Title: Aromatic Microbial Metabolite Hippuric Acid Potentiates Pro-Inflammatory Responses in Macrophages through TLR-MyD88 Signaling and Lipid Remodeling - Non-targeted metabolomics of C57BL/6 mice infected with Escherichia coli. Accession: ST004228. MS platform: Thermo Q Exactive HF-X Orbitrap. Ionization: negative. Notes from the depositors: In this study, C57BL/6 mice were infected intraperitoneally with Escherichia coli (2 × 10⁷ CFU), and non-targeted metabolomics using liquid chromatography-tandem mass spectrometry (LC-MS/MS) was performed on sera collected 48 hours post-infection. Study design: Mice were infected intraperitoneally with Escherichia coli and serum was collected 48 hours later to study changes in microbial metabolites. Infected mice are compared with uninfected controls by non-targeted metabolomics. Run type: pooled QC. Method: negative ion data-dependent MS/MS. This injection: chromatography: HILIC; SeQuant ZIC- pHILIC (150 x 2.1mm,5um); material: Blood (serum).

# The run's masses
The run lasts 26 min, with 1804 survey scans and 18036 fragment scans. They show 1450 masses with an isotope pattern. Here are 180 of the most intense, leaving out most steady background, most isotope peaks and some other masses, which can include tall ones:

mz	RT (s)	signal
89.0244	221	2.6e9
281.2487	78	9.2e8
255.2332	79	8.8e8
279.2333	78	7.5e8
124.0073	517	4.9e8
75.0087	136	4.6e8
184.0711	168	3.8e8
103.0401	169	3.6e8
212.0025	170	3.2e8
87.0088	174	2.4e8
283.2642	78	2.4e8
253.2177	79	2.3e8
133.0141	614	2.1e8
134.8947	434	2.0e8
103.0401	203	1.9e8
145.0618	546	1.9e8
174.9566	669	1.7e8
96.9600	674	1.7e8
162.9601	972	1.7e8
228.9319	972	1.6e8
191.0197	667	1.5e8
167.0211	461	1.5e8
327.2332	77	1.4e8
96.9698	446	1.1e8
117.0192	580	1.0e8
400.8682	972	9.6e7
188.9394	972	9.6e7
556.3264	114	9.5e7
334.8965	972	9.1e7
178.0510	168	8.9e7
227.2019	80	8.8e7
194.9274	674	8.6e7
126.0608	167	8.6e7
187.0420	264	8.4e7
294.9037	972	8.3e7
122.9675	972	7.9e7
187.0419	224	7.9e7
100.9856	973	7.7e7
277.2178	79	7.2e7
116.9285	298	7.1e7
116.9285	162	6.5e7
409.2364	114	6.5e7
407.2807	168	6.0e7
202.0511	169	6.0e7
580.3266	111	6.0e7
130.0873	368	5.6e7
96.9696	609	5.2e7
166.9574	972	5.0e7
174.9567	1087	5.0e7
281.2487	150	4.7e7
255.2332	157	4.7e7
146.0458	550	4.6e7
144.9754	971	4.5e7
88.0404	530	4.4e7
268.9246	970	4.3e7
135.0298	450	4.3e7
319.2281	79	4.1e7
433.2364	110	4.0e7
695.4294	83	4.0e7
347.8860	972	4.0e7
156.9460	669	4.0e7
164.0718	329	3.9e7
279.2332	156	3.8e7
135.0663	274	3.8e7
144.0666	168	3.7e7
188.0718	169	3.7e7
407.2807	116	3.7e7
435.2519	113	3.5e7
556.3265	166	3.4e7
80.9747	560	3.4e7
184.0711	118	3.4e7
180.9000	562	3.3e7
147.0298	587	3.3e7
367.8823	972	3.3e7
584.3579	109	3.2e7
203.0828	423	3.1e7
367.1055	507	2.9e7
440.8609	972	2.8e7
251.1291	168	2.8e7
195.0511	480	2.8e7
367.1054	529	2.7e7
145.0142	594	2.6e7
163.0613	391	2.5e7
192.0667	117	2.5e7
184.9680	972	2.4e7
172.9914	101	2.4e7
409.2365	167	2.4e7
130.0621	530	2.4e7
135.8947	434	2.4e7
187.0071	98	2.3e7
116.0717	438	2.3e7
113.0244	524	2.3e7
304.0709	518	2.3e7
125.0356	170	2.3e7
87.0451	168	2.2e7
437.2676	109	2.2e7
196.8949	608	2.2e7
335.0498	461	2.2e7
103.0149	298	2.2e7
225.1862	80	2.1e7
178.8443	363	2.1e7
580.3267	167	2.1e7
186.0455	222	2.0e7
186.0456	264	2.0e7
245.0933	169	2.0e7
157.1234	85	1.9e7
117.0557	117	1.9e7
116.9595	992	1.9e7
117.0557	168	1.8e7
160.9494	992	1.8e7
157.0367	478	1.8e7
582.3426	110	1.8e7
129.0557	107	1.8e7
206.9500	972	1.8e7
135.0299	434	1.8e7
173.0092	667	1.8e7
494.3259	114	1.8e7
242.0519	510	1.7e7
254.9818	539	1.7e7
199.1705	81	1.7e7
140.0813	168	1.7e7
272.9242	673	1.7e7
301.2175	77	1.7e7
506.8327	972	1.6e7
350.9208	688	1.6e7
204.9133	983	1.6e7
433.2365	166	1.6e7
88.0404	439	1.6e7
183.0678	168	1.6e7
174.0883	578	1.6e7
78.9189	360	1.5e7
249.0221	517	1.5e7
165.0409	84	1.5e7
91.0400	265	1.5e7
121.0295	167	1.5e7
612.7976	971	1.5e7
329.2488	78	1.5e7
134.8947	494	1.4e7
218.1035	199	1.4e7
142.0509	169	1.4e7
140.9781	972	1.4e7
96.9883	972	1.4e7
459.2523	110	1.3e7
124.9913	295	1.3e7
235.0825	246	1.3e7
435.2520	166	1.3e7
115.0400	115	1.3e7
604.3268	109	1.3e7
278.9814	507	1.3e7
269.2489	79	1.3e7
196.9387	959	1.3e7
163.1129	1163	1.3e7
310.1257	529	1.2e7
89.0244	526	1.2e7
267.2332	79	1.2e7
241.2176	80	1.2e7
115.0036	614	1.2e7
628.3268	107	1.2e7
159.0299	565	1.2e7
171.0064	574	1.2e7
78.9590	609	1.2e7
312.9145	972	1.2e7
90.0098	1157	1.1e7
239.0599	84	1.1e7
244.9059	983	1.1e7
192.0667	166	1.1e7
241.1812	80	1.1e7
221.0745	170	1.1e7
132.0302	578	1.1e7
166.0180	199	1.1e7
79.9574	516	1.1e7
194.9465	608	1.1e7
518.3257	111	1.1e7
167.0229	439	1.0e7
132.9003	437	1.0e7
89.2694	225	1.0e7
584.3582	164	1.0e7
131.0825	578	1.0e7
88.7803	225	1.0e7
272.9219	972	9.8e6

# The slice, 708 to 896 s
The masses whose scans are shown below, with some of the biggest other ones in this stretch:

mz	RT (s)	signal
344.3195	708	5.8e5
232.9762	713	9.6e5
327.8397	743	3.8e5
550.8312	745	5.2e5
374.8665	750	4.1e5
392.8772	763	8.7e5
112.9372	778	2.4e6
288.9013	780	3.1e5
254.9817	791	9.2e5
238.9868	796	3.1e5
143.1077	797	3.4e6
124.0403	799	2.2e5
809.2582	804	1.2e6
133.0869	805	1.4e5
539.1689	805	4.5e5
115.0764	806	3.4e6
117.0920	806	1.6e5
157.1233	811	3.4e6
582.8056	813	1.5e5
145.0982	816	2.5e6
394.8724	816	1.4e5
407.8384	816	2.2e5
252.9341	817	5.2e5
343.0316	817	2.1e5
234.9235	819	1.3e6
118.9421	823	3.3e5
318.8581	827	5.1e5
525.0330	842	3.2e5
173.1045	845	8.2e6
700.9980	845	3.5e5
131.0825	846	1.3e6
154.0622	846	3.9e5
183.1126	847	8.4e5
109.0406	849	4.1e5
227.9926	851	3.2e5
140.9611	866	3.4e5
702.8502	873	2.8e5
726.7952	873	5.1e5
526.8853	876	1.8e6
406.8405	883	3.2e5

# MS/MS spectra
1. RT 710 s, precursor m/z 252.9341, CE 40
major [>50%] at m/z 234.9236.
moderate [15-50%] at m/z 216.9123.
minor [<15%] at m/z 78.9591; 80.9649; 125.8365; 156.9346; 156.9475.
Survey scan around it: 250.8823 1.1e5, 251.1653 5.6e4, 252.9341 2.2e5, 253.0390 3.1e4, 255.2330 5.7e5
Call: Reads as inorganic or metal-containing ion. (p = 0.80)

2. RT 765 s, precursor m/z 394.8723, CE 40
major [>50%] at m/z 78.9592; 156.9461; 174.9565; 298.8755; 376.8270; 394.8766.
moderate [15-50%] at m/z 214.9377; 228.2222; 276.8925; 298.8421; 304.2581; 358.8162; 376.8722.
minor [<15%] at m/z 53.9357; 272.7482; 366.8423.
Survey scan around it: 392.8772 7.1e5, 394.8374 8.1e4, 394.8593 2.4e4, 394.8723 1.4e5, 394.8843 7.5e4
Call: Reads as inorganic or metal-containing ion. (p = 0.80) The spectrum may be mixed.

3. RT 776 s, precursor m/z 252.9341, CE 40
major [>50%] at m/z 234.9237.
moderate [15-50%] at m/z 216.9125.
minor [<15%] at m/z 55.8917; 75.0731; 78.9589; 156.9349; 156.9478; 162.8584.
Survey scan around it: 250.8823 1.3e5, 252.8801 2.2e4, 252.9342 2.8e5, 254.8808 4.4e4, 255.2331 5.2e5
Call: Reads as inorganic or metal-containing ion. (p = 0.80)

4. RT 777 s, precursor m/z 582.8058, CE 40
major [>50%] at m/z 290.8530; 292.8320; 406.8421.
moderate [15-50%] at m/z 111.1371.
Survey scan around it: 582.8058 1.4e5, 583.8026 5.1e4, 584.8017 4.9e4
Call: Reads as inorganic or metal-containing ion. (p = 0.80)

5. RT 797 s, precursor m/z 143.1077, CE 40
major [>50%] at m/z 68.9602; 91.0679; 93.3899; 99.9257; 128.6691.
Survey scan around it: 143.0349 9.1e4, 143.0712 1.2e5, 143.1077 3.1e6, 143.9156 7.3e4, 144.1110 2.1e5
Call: Best ion formula, uncertain: C8H15O2-. Much of the strong signal is not assigned to this ion.

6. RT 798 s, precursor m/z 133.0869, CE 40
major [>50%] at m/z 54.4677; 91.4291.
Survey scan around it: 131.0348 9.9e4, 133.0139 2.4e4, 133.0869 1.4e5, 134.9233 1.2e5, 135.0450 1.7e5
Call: Best ion formula, uncertain: C6H13O3-. Another ion of the same compound would help confirm this. Much of the strong signal is not assigned to this ion.

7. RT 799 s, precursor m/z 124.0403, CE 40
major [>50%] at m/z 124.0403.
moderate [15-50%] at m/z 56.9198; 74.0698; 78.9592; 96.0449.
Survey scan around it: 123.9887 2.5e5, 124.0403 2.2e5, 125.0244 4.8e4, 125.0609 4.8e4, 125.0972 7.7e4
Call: Best ion formula, uncertain: C6H6NO2-. The spectrum may be mixed.

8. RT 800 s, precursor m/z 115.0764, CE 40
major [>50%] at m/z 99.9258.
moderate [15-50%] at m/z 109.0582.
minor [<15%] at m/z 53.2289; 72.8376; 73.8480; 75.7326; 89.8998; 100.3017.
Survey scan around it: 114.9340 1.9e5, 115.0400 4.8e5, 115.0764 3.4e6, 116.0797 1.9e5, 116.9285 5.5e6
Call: Best ion formula, uncertain: C6H11O2-. Much of the strong signal is not assigned to this ion.

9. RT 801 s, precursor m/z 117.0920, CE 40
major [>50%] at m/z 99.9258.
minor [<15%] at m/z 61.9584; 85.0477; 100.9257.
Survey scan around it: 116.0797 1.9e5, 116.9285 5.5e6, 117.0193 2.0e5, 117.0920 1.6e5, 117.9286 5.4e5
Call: Best ion formula, uncertain: C6H13O2-. The spectrum may be mixed.

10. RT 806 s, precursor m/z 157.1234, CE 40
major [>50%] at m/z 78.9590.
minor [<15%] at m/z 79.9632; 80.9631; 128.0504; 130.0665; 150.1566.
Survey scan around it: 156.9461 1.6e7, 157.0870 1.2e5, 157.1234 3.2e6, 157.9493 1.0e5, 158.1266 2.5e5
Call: Best ion formula, uncertain: C9H17O2-. Much of the strong signal is not assigned to this ion. The spectrum may be mixed.

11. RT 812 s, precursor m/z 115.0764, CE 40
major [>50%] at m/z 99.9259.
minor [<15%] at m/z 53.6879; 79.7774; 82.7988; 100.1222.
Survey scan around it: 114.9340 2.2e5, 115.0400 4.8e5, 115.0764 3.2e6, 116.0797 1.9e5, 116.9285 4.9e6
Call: Best ion formula, uncertain: C6H11O2-. A better scan would help confirm this. Much of the strong signal is not assigned to this ion.

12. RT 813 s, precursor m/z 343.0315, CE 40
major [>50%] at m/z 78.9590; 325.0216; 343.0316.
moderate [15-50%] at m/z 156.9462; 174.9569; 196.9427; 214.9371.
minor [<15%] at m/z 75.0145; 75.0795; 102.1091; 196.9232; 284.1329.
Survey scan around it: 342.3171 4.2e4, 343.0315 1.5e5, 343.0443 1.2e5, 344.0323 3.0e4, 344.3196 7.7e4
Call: Reads as inorganic or metal-containing ion. (p = 0.80)

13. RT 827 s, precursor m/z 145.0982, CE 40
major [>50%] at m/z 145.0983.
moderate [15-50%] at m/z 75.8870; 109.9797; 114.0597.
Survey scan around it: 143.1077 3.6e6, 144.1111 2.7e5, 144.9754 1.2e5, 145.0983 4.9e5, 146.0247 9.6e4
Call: Best ion formula, uncertain: C6H13N2O2-.

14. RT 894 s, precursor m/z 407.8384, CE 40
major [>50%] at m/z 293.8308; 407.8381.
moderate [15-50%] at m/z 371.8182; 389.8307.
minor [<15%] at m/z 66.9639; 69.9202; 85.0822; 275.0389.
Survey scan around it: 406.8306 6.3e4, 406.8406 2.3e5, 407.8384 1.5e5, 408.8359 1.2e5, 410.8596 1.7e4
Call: Reads as inorganic or metal-containing ion. (p = 0.80)

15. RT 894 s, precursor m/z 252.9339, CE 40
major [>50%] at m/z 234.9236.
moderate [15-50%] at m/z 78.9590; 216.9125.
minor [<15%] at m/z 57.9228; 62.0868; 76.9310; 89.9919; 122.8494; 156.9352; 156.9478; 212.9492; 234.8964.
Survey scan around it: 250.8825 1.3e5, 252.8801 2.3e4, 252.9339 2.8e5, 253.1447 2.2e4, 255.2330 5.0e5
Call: Reads as inorganic or metal-containing ion. (p = 0.80)

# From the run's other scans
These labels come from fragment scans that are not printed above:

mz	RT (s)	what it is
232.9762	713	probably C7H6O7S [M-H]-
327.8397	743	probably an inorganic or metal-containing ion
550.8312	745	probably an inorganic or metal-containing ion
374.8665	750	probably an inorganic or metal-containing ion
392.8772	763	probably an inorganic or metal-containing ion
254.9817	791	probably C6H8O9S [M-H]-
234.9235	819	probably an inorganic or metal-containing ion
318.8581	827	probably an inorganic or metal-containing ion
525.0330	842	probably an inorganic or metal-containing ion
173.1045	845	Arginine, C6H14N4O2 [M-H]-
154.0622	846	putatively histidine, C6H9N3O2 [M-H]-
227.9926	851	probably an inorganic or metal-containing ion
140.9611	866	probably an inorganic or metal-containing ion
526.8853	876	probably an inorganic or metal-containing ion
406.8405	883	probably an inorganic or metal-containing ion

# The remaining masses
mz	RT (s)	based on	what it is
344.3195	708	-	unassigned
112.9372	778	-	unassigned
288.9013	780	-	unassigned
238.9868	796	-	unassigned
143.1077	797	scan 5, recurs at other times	tentatively C8H15O2- (the spectrum may be mixed) (perhaps background, or a peak's tail)
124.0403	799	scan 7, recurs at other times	tentatively C6H6NO2- (the spectrum may be mixed) (perhaps background, or a peak's tail)
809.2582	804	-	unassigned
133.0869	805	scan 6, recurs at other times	tentatively C6H13O3- (the spectrum may be mixed) (perhaps background, or a peak's tail)
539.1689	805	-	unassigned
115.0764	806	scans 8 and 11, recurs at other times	tentatively C6H11O2- (the spectrum may be mixed) (perhaps background, or a peak's tail)
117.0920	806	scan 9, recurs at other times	tentatively C6H13O2- (the spectrum may be mixed) (perhaps background, or a peak's tail)
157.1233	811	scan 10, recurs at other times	tentatively C9H17O2- (the spectrum may be mixed) (perhaps background, or a peak's tail)
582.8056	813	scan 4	probably an inorganic or metal-containing ion
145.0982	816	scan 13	tentatively C6H13N2O2-
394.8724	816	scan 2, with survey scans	probably an isotope peak of 392.8772
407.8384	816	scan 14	probably an inorganic or metal-containing ion
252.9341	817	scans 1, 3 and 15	probably an inorganic or metal-containing ion
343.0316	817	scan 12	probably an inorganic or metal-containing ion
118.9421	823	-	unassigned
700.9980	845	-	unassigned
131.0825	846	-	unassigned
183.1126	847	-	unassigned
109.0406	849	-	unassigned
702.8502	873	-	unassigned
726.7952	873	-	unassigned